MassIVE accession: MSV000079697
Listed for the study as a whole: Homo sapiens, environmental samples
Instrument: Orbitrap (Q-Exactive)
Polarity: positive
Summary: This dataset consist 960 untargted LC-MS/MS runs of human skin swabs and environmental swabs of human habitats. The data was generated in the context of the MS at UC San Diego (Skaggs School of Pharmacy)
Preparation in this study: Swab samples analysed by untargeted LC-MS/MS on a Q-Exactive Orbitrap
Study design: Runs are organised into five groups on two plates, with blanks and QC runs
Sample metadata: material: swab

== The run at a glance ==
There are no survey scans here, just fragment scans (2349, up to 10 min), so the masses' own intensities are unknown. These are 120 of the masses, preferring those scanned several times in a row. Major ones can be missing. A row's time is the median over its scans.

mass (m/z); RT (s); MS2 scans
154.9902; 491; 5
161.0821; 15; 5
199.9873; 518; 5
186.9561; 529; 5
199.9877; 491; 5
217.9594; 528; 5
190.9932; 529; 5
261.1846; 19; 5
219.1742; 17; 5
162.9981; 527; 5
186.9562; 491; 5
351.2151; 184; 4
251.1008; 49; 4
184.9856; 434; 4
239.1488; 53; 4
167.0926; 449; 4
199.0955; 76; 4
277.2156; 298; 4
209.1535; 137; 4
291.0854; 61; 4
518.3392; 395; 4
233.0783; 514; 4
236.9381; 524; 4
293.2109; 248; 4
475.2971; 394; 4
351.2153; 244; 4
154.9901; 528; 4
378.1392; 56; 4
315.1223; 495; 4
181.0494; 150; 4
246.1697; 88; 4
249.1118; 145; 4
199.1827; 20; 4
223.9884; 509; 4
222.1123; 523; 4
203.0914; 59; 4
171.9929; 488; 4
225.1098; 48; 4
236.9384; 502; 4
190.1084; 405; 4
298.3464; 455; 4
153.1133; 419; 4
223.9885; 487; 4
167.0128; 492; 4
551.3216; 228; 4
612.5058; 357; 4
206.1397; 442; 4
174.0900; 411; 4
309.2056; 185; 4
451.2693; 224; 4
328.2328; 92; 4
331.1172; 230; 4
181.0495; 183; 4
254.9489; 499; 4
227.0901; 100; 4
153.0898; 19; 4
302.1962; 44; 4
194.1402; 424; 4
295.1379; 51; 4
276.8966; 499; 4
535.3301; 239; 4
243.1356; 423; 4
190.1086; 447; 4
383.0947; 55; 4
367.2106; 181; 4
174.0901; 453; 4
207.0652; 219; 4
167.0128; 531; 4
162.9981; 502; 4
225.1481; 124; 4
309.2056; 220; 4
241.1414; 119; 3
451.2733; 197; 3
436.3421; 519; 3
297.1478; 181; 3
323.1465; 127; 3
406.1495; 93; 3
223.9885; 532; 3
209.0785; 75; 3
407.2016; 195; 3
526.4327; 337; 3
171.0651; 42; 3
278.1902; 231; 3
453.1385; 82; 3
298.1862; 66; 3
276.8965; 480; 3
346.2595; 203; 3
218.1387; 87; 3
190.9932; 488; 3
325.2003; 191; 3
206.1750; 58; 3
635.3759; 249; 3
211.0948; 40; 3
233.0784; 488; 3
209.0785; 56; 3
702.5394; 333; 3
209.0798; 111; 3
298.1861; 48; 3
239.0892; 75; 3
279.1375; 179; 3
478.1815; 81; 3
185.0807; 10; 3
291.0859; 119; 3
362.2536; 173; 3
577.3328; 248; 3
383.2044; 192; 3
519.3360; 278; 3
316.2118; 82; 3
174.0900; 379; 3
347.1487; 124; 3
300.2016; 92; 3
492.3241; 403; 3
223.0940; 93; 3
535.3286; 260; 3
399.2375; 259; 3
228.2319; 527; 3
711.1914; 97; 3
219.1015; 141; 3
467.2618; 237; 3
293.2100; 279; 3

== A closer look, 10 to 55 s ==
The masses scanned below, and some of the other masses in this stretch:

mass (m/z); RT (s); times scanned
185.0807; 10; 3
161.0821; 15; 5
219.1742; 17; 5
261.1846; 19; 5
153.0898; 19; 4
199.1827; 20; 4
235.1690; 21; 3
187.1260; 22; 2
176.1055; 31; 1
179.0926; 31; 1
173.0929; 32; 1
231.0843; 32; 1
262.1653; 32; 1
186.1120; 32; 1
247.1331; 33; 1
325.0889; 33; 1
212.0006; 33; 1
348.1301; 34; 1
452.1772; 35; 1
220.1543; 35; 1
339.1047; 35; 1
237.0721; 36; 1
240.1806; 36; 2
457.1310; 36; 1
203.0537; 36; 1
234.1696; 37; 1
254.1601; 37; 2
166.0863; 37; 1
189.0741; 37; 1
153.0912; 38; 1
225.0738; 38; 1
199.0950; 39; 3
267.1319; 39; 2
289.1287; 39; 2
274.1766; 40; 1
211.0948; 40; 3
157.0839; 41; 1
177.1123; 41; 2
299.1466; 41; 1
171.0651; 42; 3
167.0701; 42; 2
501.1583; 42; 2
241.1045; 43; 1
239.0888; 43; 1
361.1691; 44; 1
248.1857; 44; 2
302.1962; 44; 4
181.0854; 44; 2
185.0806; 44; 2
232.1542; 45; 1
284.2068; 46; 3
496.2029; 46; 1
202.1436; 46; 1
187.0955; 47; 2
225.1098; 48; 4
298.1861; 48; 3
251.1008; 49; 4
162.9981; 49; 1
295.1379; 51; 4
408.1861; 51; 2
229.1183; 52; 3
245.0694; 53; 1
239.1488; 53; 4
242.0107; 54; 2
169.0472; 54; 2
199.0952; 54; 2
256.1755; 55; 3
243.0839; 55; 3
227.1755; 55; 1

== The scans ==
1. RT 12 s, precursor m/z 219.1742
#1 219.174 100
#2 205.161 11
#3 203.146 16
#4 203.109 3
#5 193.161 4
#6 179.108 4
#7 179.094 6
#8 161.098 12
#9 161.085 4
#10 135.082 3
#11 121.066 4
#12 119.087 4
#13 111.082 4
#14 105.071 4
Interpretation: Ion formula probably C15H23O+.

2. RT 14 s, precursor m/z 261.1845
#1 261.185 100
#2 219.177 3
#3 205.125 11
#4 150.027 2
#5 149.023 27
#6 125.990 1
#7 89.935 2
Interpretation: Ion formula probably C17H25O2+. A better scan would help confirm this.

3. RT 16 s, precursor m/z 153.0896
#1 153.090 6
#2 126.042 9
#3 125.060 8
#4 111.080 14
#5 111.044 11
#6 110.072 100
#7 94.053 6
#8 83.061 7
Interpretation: C9H13O2+; most likely C9H12O2 as [M+H]+. No structure assigned.

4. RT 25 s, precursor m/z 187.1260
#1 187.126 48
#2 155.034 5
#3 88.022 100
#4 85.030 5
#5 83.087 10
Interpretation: C9H19N2S+; most likely C9H18N2S as [M+H]+. No structure assigned. (p = 0.89).
Assigned peaks: 88.022 C3H6NS+ (C6H13N lost) | 187.126 precursor

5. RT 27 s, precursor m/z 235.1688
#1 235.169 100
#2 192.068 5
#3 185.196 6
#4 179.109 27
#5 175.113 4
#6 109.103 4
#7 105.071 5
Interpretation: Ion formula C15H23O2+; adduct and structure open. A better scan would help confirm this.

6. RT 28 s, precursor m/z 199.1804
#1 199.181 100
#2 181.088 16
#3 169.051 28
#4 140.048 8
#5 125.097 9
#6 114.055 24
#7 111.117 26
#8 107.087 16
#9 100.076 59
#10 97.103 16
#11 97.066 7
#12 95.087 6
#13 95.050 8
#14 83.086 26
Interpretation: Ion formula probably C11H23N2O+. Another ion of the same compound would help confirm this. (p = 0.84).
Assigned peaks: 83.086 C6H11+ | 95.087 C7H11+ | 97.066 C6H9O+ | 100.076 C5H10NO+ (C6H13N lost) | 111.117 C8H15+ (C3H8N2O lost) | 199.181 precursor

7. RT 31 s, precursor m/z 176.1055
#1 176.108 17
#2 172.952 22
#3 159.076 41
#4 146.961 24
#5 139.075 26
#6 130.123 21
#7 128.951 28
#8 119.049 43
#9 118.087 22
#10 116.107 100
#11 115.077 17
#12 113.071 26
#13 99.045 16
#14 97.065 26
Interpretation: Small ions: 97.065 C6H9O+. Formula: undetermined. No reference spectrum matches.

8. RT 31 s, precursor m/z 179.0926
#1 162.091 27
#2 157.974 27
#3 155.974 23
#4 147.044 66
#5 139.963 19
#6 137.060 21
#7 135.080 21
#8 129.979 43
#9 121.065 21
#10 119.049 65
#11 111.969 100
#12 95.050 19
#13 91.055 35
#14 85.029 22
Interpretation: Ion formula probably C8H11N4O+. A better scan would help confirm this.

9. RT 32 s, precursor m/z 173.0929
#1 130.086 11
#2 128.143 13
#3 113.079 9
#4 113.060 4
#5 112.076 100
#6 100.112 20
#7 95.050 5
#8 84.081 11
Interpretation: C7H13N2O3+; most likely C7H12N2O3 as [M+H]+. No structure assigned. (p = 0.86).
Assigned peaks: 84.081 C5H10N+ (C2H3NO3 lost) | 95.050 C6H7O+ (CH6N2O2 lost) | 112.076 C6H10NO+ (CH3NO2 lost) | 113.060 C6H9O2+ (CH4N2O lost) | 130.086 C6H12NO2+ (HNCO lost)

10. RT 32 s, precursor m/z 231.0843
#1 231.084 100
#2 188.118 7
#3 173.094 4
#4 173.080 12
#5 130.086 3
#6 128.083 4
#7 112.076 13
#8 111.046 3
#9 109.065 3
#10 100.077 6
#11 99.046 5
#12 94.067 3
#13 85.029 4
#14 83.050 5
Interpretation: Small ions: 112.076 C6H10NO+. Formula: undetermined. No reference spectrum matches.

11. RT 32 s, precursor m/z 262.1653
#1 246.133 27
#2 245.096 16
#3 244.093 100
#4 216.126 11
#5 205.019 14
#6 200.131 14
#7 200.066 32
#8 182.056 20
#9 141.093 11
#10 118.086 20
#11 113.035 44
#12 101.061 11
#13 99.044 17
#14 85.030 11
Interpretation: Ion formula probably C12H24NO5+. A better scan would help confirm this. Much of the strong signal is not assigned to this ion.

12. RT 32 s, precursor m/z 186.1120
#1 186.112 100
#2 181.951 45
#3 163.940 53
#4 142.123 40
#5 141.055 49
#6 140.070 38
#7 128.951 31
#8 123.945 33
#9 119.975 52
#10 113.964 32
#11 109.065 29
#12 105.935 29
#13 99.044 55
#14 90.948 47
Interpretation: Ion formula C9H16NO3+; adduct and structure open. A better scan would help confirm this. (p = 0.97).
Assigned peaks: 99.044 C5H7O2+ (C4H9NO lost) | 109.065 C7H9O+ (C2H7NO2 lost) | 141.055 C7H9O3+ (C2H7N lost) | 186.112 precursor

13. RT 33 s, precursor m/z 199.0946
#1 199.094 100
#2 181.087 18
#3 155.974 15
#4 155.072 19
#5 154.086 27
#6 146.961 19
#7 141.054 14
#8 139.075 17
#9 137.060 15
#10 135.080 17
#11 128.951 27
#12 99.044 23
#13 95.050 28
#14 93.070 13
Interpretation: Small ions: 135.080 C9H11O+. Formula: undetermined. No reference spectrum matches.

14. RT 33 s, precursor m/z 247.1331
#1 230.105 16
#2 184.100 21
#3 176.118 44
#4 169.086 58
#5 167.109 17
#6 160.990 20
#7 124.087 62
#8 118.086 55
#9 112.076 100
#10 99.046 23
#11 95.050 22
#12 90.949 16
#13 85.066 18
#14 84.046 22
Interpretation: Neutral losses: C6H6 to 169.086. Small ions: 124.087 C6H10N3+, 112.076 C6H10NO+, 95.050 C6H7O+. Formula: undetermined. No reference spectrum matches.

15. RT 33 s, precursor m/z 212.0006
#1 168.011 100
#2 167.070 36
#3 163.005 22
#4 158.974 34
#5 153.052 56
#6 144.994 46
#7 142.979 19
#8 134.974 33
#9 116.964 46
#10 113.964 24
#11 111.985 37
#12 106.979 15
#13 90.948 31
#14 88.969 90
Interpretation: Reads as iron adduct ion (FeC7H10NO3+). (p = 0.93)

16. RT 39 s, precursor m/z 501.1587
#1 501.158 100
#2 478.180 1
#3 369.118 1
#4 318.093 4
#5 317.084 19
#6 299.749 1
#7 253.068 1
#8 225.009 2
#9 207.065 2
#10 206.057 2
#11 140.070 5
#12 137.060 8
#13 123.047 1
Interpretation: Tentatively COc1cc(OC)c(OC2OC(COC3OCC(O)(CO)C3O)C(O)C(O)C2O)c(OC)c1 or a related isomer (C20H30O13, [M+Na]+). (p = 0.51).
Assigned peaks: 137.060 C8H9O2+ | 207.065 C11H11O4+ | 253.068 C10H14NaO6+ | 317.084 C11H18NaO9+ | 369.118 C17H21O9+ | 501.158 precursor

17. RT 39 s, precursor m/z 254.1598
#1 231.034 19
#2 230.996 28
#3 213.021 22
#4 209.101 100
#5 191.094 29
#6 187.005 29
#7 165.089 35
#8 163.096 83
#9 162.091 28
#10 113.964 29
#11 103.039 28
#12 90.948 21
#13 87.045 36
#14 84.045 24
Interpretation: Ion formula C10H24NO6+; adduct and structure open. A better scan would help confirm this.

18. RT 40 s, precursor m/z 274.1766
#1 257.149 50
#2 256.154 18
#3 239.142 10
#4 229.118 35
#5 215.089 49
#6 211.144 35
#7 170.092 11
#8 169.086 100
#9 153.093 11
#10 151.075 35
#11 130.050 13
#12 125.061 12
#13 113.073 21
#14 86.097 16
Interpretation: Ion formula probably C12H24N3O4+. A better scan would help confirm this. (p = 0.69).
Assigned peaks: 86.097 C5H12N+ | 130.050 C5H8NO3+ | 151.075 C9H11O2+ | 169.086 C9H13O3+ | 211.144 C11H19N2O2+ (CH5NO2 lost) | 229.118 C10H17N2O4+ (C2H7N lost) | 257.149 C12H21N2O4+ (NH3 lost)
Ranked candidates for C12H23N3O4 [M+H]+: 0.09 Ala-Ala-Ile, CCC(C)C(NC(=O)C(C)NC(=O)C(C)N)C(=O)O | 0.03 Ala-Ala-Leu, CC(C)CC(NC(=O)C(C)NC(=O)C(C)N)C(=O)O | 0.88 something else

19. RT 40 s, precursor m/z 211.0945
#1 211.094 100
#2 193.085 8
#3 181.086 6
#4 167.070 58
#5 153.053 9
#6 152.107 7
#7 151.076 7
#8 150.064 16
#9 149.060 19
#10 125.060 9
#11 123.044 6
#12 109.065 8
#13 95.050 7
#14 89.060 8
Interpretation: Ion formula probably C9H16NaO4+. A better scan would help confirm this.

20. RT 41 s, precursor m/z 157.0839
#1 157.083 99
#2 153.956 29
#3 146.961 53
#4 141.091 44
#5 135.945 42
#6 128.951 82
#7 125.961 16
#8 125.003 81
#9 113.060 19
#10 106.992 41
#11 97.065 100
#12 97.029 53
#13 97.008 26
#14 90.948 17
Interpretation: Ion formula probably C6H14NaO3+. This spectrum alone may not be enough to confirm it. Much of the strong signal is not assigned to this ion.

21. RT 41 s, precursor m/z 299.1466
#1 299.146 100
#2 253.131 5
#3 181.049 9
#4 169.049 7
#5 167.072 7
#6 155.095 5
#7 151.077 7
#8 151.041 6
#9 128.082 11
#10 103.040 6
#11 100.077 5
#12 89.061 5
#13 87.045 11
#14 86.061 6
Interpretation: Ion formula probably C13H24NaO6+. A better scan would help confirm this.

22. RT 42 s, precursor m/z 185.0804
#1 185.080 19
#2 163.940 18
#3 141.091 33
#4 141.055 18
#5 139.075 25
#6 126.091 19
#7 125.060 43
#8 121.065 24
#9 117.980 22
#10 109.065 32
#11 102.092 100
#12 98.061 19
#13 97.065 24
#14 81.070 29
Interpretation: C9H13O4+; most likely C9H12O4 as [M+H]+. No structure assigned. (p = 0.79).
Assigned peaks: 81.070 C6H9+ | 97.065 C6H9O+ (C3H4O3 lost) | 109.065 C7H9O+ (C2H4O3 lost) | 121.065 C8H9O+ (CH2O2 + H2O lost) | 125.060 C7H9O2+ (C2H4O2 lost) | 139.075 C8H11O2+ (CH2O2 lost) | 141.055 C7H9O3+ (C2H4O lost) | 141.091 C8H13O2+ (CO2 lost) | 185.080 precursor
Ranked candidates for C9H12O4 [M+H]+: 0.15 Vanylglycol, COc1cc(C(O)CO)ccc1O | 0.85 something else

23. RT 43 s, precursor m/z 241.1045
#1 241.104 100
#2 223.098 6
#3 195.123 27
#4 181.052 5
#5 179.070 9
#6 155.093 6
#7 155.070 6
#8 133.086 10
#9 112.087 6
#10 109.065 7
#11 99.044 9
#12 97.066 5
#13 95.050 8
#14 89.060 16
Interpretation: Small ions: 155.093 C6H11N4O+, 133.086 C6H13O3+, 99.044 C5H7O2+, 89.060 C4H9O2+. Possible markers: 133.086 (polyethylene glycol unit), 89.060 (polyethylene glycol unit). Formula: undetermined. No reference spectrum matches.

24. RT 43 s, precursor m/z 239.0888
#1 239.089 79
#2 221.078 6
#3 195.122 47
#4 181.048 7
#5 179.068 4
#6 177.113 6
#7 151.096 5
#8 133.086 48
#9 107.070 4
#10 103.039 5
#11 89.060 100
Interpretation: C10H16NaO5+; most likely C10H16O5 as [M+Na]+. No structure assigned. A better scan would help confirm this. (p = 0.81).
Assigned peaks: 89.060 C4H9O2+ | 103.039 C4H7O3+ | 107.070 C4H11O3+ | 133.086 C6H13O3+ | 151.096 C6H15O4+ (C4HNaO lost) | 179.068 C8H12NaO3+ (C2H4O2 lost) | 181.048 C7H10NaO4+ (C3H6O lost) | 221.078 C10H14NaO4+ (H2O lost) | 239.089 precursor

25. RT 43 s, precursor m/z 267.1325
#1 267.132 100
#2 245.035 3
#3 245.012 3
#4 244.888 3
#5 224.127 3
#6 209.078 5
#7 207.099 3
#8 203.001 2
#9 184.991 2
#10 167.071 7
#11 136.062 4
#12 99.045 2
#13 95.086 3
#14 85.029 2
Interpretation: Neutral losses: HNCO to 224.127. Small ions: 136.062 C5H6N5+, 99.045 C5H7O2+, 95.086 C7H11+. Possible markers: 136.062 (protonated adenine). Formula: undetermined. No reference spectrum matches.

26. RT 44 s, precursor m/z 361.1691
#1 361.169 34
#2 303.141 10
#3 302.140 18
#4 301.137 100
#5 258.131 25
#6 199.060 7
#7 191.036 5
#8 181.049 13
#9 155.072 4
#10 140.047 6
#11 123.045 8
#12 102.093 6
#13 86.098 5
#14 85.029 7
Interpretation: Small ions: 123.045 C7H7O2+, 85.029 C4H5O2+. Formula: undetermined. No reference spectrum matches.

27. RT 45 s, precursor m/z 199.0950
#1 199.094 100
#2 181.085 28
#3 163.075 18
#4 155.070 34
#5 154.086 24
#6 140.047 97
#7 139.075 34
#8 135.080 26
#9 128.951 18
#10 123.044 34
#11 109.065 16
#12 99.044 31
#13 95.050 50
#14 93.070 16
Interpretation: Neutral losses: H2O to 181.085, 2 H2O to 163.075, C2H4O2 to 139.075. Small ions: 155.070 C8H11O3+, 135.080 C9H11O+, 123.044 C7H7O2+, 109.065 C7H9O+, 99.044 C5H7O2+, 95.050 C6H7O+, 93.070 C7H9+. Formula: undetermined. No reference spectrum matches.

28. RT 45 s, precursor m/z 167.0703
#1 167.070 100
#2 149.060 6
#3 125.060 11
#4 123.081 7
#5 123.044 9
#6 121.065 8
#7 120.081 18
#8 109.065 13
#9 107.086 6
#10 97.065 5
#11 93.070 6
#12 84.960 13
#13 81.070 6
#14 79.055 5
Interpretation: Neutral losses: C2H2O to 125.060, CH2O2 to 121.065, C2H2O3 to 93.070, C3H2O3 to 81.070. Small ions: 125.060 C7H9O2+, 123.044 C7H7O2+, 121.065 C8H9O+, 109.065 C7H9O+, 107.086 C8H11+, 97.065 C6H9O+, 93.070 C7H9+, 81.070 C6H9+, 79.055 C6H7+. Formula: undetermined. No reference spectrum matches.

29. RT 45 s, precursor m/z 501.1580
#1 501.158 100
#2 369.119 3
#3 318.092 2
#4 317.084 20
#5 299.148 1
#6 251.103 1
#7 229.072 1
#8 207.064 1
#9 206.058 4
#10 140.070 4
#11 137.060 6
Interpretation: Tentatively COc1cc(OC)c(OC2OC(COC3OCC(O)(CO)C3O)C(O)C(O)C2O)c(OC)c1 or a related isomer (C20H30O13, [M+Na]+). (p = 0.51).
Assigned peaks: 137.060 C8H9O2+ | 206.058 C11H10O4+• | 299.148 C15H23O6+ | 317.084 C11H18NaO9+ | 369.119 C17H21O9+ | 501.158 precursor

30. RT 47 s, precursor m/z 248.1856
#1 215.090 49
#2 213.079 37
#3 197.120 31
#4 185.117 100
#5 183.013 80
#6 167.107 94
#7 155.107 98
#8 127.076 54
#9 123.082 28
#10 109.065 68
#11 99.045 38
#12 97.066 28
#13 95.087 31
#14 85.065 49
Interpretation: C12H26NO4+; most likely C12H22O4 as [M+NH4]+. No structure assigned.

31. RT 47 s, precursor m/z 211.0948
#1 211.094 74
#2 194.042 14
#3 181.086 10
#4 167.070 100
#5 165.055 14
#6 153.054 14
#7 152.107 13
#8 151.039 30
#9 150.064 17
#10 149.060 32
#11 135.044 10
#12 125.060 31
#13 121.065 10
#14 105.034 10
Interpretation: Ion formula probably C9H16NaO4+. A better scan would help confirm this.

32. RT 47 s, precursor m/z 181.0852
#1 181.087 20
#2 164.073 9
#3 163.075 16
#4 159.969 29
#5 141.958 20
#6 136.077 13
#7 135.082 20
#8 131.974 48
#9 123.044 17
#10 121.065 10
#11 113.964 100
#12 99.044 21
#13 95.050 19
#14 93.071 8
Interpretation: Ion formula C10H13O3+; adduct and structure open. A better scan would help confirm this. Much of the strong signal is not assigned to this ion.

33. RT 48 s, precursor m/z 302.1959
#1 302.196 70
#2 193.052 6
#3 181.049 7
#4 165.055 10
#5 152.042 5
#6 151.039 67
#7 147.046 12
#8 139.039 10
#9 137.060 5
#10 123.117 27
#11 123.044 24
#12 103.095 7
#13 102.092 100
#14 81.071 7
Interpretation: Likely CC1(C)CC(OC(=O)CCC(=O)O)CC(C)(C)N1CCO (C15H27NO5, [M+H]+). (p = 0.70).
Assigned peaks: 81.071 C6H9+ | 102.092 C5H12NO+ | 123.044 C7H7O2+ | 123.117 C9H15+ | 137.060 C8H9O2+ | 139.039 C7H7O3+ | 151.039 C8H7O3+ | 165.055 C9H9O3+ | 302.196 precursor
Ranked candidates for C15H27NO5 [M+H]+: 0.70 CC1(C)CC(OC(=O)CCC(=O)O)CC(C)(C)N1CCO | 0.30 something else

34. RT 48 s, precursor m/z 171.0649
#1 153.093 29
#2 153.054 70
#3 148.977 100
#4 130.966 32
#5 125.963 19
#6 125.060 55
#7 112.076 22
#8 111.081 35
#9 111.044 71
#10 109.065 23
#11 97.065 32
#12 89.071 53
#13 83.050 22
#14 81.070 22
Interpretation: C8H11O4+; most likely C8H10O4 as [M+H]+. No structure assigned. (p = 0.78).
Assigned peaks: 81.070 C6H9+ (C2H2O4 lost) | 83.050 C5H7O+ (C3H4O3 lost) | 97.065 C6H9O+ (C2H2O3 lost) | 109.065 C7H9O+ (CH2O3 lost) | 111.044 C6H7O2+ (C2H4O2 lost) | 125.060 C7H9O2+ (CH2O2 lost) | 153.054 C8H9O3+ (H2O lost)

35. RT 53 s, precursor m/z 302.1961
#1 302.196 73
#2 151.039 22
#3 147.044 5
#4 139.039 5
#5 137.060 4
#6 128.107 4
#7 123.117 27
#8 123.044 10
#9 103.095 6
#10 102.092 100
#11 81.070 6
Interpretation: Likely CC1(C)CC(OC(=O)CCC(=O)O)CC(C)(C)N1CCO (C15H27NO5, [M+H]+). (p = 0.71).
Assigned peaks: 81.070 C6H9+ | 102.092 C5H12NO+ | 123.044 C7H7O2+ | 123.117 C9H15+ | 128.107 C7H14NO+ | 137.060 C8H9O2+ | 139.039 C7H7O3+ | 147.044 C9H7O2+ | 151.039 C8H7O3+ | 302.196 precursor
Ranked candidates for C15H27NO5 [M+H]+: 0.71 CC1(C)CC(OC(=O)CCC(=O)O)CC(C)(C)N1CCO | 0.29 something else

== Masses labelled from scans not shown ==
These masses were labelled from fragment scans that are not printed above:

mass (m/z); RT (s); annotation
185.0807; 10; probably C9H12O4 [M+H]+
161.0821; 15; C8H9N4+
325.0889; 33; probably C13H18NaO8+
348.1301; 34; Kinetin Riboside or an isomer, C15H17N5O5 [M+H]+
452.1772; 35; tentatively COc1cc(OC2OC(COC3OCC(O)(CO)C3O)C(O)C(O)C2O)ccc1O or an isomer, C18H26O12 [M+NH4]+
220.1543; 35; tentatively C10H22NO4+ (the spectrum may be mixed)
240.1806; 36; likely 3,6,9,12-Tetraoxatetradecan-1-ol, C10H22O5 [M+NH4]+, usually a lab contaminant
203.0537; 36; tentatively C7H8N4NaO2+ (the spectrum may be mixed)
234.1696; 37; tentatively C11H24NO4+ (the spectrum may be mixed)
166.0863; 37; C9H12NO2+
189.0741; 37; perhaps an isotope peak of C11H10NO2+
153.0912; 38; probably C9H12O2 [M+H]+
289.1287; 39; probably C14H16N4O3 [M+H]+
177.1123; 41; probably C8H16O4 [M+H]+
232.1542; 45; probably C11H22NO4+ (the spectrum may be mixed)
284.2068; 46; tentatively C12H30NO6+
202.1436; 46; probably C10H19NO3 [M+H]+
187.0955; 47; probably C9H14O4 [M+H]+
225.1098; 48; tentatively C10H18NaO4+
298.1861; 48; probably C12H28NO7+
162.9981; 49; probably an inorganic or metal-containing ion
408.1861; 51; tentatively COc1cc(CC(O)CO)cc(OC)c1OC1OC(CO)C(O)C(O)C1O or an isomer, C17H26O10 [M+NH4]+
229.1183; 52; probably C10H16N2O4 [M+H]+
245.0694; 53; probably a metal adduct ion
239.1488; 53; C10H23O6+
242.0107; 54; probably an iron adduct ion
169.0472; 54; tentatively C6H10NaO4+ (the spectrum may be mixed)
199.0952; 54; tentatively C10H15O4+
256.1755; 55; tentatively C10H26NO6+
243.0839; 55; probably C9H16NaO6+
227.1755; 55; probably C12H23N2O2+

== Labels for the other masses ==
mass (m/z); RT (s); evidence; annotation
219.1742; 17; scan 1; tentatively C15H23O+
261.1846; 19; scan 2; tentatively C17H25O2+
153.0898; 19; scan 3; probably C9H12O2 [M+H]+
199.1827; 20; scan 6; tentatively C11H23N2O+
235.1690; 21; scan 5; probably C15H23O2+
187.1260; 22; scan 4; probably C9H18N2S [M+H]+
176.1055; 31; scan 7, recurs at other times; unlabelled (perhaps background, or a peak's tail)
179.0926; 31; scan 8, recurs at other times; tentatively C8H11N4O+ (perhaps background, or a peak's tail)
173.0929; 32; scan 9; probably C7H12N2O3 [M+H]+
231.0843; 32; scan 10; unlabelled
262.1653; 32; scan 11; tentatively C12H24NO5+ (the spectrum may be mixed)
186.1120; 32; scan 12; probably C9H16NO3+
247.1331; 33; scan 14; unlabelled
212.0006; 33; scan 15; probably an iron adduct ion
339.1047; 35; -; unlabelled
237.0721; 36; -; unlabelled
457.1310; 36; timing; probably [M+Na]+ of the molecule that gives 452.1772 (C18H26O12)
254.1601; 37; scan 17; probably C10H24NO6+
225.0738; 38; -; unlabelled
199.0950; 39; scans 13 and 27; unlabelled
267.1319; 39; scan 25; unlabelled
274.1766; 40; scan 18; tentatively C12H24N3O4+
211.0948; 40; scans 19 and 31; tentatively C9H16NaO4+
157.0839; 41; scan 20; tentatively C6H14NaO3+ (the spectrum may be mixed)
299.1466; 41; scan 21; tentatively C13H24NaO6+
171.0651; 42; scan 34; probably C8H10O4 [M+H]+
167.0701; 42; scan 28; unlabelled
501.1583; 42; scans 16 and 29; tentatively COc1cc(OC)c(OC2OC(COC3OCC(O)(CO)C3O)C(O)C(O)C2O)c(OC)c1 or an isomer, C20H30O13 [M+Na]+
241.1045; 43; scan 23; unlabelled
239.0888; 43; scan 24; probably C10H16O5 [M+Na]+
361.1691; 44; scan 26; unlabelled
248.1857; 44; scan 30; probably C12H22O4 [M+NH4]+
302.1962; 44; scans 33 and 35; likely CC1(C)CC(OC(=O)CCC(=O)O)CC(C)(C)N1CCO, C15H27NO5 [M+H]+, usually a lab contaminant
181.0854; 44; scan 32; probably C10H13O3+ (the spectrum may be mixed)
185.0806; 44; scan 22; probably C9H12O4 [M+H]+
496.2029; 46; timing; probably [M+NH4]+ of the molecule that gives 501.1583 (C20H30O13)
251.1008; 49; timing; probably [M+Na]+ of the molecule that gives 229.1183 (C10H16N2O4)
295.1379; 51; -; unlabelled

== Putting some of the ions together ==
- At 35 s, 2 masses probably come from one molecule, tentatively COc1cc(OC2OC(COC3OCC(O)(CO)C3O)C(O)C(O)C2O)ccc1O or an isomer (C18H26O12): 452.1772 [M+NH4]+ and 457.1310 [M+Na]+.
- At 42 s, 2 masses probably come from one molecule, tentatively COc1cc(OC)c(OC2OC(COC3OCC(O)(CO)C3O)C(O)C(O)C2O)c(OC)c1 or an isomer (C20H30O13): 501.1583 [M+Na]+ and 496.2029 [M+NH4]+.
- At 52 s, 2 masses probably come from one molecule, C10H16N2O4: 229.1183 [M+H]+ and 251.1008 [M+Na]+.